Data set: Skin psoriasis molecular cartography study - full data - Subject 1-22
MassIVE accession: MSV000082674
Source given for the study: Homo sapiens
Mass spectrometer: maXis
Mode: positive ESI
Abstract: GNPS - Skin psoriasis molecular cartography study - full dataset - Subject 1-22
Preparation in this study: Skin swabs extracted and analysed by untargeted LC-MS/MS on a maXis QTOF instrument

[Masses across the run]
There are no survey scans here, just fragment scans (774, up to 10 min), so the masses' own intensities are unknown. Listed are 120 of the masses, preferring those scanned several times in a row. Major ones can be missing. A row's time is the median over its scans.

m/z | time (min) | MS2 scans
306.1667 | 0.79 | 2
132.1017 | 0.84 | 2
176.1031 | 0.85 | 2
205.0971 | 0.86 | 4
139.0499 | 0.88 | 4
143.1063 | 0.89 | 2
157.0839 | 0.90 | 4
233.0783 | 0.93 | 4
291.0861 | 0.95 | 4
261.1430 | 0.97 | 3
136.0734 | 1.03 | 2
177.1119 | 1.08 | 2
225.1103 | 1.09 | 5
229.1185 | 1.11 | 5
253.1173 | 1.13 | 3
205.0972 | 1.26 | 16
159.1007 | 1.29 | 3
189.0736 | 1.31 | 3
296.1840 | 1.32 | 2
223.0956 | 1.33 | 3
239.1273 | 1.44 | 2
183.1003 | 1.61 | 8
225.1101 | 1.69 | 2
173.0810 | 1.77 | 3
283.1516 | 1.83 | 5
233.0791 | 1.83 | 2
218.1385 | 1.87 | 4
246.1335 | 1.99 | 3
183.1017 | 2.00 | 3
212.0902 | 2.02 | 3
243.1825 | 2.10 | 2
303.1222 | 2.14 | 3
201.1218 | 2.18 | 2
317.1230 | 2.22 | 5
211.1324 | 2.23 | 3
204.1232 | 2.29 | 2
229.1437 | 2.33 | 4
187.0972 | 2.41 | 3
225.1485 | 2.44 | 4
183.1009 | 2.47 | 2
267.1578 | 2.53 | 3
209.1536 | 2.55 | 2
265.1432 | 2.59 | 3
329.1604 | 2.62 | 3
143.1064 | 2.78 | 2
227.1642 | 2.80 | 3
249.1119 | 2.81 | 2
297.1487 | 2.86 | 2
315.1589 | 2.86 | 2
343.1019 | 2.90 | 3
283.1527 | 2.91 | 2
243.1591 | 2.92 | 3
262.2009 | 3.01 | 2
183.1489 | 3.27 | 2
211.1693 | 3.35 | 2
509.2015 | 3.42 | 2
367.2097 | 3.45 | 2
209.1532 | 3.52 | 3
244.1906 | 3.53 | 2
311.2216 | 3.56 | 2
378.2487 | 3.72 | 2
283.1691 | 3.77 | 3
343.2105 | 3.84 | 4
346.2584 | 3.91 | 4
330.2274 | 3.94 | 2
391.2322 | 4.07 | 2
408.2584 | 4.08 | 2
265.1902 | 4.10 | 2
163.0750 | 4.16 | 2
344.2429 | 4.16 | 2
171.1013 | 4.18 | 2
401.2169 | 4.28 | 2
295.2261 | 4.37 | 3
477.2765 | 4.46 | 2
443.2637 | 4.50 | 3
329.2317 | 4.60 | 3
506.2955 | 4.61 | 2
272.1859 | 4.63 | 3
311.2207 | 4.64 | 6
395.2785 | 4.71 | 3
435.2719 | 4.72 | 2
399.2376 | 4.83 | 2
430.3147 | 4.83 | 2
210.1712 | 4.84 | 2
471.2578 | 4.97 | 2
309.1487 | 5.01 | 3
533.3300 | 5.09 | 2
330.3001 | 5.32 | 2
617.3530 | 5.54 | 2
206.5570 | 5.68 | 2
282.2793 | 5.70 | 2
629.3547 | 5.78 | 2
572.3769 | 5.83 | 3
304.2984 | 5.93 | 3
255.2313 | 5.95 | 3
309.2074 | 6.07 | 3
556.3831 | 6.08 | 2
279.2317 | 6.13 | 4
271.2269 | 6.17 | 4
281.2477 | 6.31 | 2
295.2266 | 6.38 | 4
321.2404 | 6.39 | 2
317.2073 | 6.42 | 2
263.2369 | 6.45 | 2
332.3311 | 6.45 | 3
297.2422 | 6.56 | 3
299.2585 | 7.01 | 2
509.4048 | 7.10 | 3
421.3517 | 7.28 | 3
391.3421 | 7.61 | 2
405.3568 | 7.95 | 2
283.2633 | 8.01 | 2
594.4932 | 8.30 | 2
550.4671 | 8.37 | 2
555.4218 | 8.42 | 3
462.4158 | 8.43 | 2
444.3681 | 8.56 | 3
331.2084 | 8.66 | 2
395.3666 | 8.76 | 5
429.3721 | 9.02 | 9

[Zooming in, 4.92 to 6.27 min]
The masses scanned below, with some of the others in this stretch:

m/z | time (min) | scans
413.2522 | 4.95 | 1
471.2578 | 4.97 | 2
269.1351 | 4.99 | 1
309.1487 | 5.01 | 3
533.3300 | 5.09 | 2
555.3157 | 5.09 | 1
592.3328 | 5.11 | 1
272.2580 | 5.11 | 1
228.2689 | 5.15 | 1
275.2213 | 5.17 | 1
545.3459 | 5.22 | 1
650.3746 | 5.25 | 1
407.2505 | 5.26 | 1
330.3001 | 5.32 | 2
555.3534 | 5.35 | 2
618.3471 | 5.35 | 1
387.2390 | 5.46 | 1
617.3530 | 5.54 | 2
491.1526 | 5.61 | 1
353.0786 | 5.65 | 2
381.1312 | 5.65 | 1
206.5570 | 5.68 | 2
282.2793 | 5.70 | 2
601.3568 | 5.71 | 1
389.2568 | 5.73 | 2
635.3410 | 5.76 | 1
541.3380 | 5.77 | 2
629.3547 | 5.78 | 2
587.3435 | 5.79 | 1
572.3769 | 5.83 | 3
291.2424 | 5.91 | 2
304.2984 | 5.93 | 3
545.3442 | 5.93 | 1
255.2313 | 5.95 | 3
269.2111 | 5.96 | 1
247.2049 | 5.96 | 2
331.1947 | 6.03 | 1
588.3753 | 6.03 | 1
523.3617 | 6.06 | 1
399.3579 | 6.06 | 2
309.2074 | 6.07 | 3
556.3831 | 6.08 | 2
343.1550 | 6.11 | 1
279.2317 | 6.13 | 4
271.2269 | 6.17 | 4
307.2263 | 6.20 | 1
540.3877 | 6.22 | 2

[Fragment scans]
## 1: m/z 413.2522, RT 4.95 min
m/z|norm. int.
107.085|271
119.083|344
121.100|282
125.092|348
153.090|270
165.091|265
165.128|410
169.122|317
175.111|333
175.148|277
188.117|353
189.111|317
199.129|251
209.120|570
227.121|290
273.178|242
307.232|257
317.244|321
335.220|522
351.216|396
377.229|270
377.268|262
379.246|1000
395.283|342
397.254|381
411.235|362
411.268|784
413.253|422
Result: Neutral losses: 2 H2O to 377.229. By mass alone: 165.128 C11H17O+, 107.085 C8H11+.

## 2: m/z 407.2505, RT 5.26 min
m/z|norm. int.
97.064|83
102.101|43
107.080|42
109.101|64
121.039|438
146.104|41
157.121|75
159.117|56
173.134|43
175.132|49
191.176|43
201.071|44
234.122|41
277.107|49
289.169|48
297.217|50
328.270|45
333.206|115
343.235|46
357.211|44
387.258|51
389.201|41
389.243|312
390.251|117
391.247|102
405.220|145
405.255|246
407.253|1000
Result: Neutral losses: CH2O2 + H2O to 343.235. By mass alone: 159.117 C12H15+, 109.101 C8H13+.

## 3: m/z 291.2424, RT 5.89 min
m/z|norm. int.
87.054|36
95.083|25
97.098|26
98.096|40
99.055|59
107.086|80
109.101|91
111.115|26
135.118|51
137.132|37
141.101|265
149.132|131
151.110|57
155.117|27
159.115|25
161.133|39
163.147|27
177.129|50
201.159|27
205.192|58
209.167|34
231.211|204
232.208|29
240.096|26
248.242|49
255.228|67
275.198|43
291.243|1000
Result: Ion C18H31N2O+, likely [M+H]+ of C18H30N2O; structure open.
Peak assignments:
  87.054 = C3H7N2O+
  98.096 = C6H12N+
  99.055 = C4H7N2O+
  107.086 = C8H11+
  109.101 = C8H13+
  137.132 = C10H17+
  149.132 = C11H17+
  155.117 = C8H15N2O+
  161.133 = C12H17+
  163.147 = C12H19+
  177.129 = C12H17O+
  231.211 = C17H27+ (loss of CH4N2O)
  291.243 = C18H31N2O+ precursor

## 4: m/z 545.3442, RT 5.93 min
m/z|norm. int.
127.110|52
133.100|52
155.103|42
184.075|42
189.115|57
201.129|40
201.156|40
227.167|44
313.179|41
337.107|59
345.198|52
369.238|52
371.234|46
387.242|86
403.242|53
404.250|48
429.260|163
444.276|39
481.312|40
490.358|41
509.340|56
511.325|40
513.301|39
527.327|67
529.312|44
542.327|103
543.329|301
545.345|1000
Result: Best ion formula, uncertain: C30H50NaO7+.

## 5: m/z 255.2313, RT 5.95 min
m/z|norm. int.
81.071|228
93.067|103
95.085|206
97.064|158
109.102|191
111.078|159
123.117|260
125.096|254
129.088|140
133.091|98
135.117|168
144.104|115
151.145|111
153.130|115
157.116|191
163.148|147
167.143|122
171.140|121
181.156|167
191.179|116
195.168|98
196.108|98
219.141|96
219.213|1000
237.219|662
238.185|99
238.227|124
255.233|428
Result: Ion formula C16H31O2+; adduct and structure open.

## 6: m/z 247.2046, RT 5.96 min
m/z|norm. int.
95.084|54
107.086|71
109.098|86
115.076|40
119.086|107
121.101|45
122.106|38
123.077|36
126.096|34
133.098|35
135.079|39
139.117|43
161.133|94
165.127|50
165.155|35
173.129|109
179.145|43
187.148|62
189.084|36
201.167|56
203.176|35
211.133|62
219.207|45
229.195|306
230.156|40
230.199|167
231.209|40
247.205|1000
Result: Ion formula C17H27O+; adduct and structure open.

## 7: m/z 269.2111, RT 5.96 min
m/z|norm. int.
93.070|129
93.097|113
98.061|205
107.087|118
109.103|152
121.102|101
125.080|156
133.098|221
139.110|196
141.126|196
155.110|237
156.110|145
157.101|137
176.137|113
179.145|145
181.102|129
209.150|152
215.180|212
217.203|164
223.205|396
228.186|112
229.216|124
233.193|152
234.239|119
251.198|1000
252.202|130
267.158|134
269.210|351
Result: Ion formula C16H29O3+; adduct and structure open.

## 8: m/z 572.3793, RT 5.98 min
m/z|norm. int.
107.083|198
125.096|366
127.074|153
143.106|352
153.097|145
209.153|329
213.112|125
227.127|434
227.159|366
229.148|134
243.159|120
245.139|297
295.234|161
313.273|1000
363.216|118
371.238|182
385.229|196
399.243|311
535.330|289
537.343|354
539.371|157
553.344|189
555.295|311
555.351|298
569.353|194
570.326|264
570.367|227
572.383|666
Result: Neutral losses: NH3 to 555.351, H2O + NH3 to 537.343.

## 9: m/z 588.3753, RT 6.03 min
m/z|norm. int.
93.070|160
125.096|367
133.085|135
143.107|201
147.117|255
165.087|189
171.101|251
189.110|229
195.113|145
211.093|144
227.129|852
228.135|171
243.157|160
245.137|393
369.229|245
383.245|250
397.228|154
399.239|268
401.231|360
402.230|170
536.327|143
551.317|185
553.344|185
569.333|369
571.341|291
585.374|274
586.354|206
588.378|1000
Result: By mass alone: 147.117 C11H15+, 93.070 C7H9+.

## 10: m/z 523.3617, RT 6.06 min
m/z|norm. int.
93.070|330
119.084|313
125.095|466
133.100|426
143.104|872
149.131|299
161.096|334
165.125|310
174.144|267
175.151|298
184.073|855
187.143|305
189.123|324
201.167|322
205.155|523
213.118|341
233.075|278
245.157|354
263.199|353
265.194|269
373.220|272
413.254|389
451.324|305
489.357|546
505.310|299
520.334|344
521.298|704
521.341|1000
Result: By mass alone: 93.070 C7H9+.

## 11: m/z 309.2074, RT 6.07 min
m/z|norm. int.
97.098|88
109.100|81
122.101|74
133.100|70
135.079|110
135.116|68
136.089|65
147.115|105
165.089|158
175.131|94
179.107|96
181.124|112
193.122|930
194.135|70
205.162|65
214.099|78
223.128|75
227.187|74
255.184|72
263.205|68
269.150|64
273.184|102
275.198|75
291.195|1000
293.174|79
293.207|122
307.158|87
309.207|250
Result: Probably FA 18:4;O2, C18H28O4, as [M+H]+.
Peak assignments:
  109.100 = C8H13+
  135.079 = C9H11O+
  135.116 = C10H15+
  175.131 = C9H19O3+
  179.107 = C11H15O2+
  193.122 = C12H17O2+
  273.184 = C18H25O2+ (loss of 2 H2O)
  291.195 = C18H27O3+ (loss of H2O)
  293.174 = C17H25O4+ (loss of CH4)
  309.207 = C18H29O4+ precursor

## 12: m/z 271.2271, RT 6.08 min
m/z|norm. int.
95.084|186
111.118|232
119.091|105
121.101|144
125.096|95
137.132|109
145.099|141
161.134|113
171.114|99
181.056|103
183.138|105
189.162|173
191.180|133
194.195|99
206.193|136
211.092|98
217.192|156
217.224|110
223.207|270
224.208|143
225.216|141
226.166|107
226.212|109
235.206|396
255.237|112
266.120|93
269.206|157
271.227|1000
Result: Best ion formula, uncertain: C16H31O3+.

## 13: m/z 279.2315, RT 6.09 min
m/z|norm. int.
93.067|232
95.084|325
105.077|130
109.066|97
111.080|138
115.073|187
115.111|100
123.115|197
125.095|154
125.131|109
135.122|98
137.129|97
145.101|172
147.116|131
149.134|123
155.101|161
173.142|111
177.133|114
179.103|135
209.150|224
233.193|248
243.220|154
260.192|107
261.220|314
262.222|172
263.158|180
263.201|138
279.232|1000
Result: Ion formula C18H31O2+; adduct and structure open.

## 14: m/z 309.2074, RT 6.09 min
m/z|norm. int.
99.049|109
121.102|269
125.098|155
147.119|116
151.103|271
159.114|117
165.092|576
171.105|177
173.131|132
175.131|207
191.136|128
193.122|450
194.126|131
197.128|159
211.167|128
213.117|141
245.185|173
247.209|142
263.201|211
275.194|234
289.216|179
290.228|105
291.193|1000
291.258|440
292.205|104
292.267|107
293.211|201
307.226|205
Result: Best ion formula, uncertain: C18H29O4+.

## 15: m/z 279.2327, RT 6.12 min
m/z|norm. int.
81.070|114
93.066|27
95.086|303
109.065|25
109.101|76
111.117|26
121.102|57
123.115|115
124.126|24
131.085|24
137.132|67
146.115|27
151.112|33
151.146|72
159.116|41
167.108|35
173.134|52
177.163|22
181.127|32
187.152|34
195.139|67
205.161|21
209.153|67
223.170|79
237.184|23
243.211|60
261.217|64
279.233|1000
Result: A weak lead: FA 18:3, C18H30O2, [M+H]+.
Peak assignments:
  81.070 = C6H9+
  95.086 = C7H11+
  109.065 = C7H9O+
  109.101 = C8H13+
  111.117 = C8H15+
  121.102 = C9H13+
  131.085 = C10H11+
  137.132 = C10H17+
  151.112 = C10H15O+
  167.108 = C10H15O2+
  177.163 = C13H21+
  195.139 = C12H19O2+ (loss of C6H12)
  209.153 = C13H21O2+ (loss of C5H10)
  223.170 = C14H23O2+ (loss of C4H8)
  237.184 = C15H25O2+ (loss of C3H6)
  243.211 = C18H27+ (loss of 2 H2O)
  279.233 = C18H31O2+ precursor

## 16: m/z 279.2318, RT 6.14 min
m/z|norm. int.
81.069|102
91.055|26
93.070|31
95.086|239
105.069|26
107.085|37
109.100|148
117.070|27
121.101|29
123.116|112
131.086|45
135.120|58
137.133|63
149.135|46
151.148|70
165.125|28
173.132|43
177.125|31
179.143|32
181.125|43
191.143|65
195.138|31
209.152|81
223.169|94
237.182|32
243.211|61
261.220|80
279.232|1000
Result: Probably FA 18:3, C18H30O2, as [M+H]+.
Peak assignments:
  81.069 = C6H9+
  91.055 = C7H7+
  93.070 = C7H9+
  95.086 = C7H11+
  105.069 = C8H9+
  107.085 = C8H11+
  109.100 = C8H13+
  117.070 = C9H9+
  121.101 = C9H13+
  123.116 = C9H15+
  131.086 = C10H11+
  137.133 = C10H17+
  151.148 = C11H19+
  179.143 = C12H19O+
  191.143 = C13H19O+ (loss of C5H12O)
  195.138 = C12H19O2+ (loss of C6H12)
  209.152 = C13H21O2+ (loss of C5H10)
  223.169 = C14H23O2+ (loss of C4H8)
  243.211 = C18H27+ (loss of 2 H2O)
  261.220 = C18H29O+ (loss of H2O)
  279.232 = C18H31O2+ precursor

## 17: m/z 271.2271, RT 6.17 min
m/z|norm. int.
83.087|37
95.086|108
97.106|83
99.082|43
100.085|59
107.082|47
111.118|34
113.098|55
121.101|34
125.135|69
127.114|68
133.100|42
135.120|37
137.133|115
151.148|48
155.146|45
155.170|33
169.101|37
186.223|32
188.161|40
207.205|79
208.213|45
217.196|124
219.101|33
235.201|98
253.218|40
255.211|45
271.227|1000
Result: Best ion formula, uncertain: C16H31O3+.

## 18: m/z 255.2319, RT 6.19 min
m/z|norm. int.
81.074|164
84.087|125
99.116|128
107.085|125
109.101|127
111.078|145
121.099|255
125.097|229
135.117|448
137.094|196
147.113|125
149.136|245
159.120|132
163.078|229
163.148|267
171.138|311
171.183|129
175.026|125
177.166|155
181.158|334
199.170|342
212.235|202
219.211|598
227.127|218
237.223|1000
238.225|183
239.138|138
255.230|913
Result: Ion formula C16H31O2+; adduct and structure open.

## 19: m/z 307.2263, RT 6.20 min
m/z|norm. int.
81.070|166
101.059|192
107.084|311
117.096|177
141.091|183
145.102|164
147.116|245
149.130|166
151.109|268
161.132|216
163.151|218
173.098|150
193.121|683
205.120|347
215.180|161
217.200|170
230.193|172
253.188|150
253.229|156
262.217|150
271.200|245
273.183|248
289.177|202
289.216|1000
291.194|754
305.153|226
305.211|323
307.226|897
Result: Ion formula C19H31O3+; adduct and structure open.

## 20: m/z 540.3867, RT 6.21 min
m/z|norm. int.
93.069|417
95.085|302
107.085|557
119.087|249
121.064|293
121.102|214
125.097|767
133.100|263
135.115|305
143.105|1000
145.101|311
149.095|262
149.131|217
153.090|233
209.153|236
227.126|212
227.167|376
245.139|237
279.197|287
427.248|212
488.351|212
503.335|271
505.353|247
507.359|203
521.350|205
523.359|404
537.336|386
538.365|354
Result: Neutral losses: NH3 to 523.359. By mass alone: 145.101 C11H13+, 125.097 C8H13O+, 107.085 C8H11+, 93.069 C7H9+.

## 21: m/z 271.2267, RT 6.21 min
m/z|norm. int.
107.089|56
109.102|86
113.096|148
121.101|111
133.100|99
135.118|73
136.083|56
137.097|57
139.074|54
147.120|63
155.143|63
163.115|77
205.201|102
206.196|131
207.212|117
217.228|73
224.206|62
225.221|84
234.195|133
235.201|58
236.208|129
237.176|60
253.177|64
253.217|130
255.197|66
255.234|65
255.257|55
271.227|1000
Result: Ion formula C16H31O3+; adduct and structure open.

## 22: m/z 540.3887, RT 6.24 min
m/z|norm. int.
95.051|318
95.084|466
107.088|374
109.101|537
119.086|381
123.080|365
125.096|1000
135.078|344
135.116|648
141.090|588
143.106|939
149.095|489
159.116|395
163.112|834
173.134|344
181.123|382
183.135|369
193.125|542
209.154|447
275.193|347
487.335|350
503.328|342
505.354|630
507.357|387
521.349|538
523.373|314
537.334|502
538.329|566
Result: Best ion formula, uncertain: C30H54NO7+.
Peak assignments:
  109.101 = C8H13+
  119.086 = C9H11+
  123.080 = C8H11O+
  125.096 = C8H13O+
  135.116 = C10H15+
  141.090 = C8H13O2+
  143.106 = C8H15O2+
  149.095 = C10H13O+
  159.116 = C12H15+
  163.112 = C11H15O+
  181.123 = C11H17O2+
  209.154 = C13H21O2+
  505.354 = C30H49O6+ (loss of H2O + NH3)
  507.357 = C29H49NO6+•

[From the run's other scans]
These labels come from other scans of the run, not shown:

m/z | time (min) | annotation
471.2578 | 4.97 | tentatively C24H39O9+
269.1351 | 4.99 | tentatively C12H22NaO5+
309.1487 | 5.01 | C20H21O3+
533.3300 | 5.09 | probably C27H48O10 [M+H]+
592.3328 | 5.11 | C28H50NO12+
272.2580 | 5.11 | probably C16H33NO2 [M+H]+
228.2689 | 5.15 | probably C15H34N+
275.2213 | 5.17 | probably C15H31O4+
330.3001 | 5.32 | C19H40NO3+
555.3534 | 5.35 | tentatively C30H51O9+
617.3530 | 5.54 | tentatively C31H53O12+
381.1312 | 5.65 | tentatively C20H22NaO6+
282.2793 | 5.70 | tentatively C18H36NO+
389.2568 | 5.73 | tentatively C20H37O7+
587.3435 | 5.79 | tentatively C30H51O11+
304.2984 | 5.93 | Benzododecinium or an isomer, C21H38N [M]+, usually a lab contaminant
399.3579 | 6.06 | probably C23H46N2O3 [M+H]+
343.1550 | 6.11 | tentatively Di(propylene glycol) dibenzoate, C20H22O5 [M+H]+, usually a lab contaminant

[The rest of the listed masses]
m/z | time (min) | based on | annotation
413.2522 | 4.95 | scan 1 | no label
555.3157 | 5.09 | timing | probably [M+Na]+ of the molecule that gives 533.3300 (C27H48O10)
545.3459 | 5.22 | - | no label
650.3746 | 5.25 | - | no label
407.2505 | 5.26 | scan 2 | no label
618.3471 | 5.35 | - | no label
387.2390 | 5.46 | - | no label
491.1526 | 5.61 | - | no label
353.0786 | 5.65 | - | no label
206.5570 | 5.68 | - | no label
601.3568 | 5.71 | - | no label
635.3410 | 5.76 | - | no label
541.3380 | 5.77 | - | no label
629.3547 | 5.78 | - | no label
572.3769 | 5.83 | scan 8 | no label
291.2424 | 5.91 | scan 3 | probably C18H30N2O [M+H]+
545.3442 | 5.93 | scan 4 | tentatively C30H50NaO7+
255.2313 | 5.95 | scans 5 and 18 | probably C16H31O2+
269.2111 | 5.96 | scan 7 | probably C16H29O3+
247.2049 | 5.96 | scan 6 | probably C17H27O+
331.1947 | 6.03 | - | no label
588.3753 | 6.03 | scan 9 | no label
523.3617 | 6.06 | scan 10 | no label
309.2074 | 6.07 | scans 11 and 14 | likely FA 18:4;O2, C18H28O4 [M+H]+
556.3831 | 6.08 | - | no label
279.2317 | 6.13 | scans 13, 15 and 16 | likely FA 18:3, C18H30O2 [M+H]+
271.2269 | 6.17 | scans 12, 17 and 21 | tentatively C16H31O3+
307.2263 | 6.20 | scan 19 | probably C19H31O3+
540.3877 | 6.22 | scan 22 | tentatively C30H54NO7+

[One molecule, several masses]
- At 5.09 min, 2 masses probably come from one molecule, C27H48O10: 533.3300 [M+H]+ and 555.3157 [M+Na]+.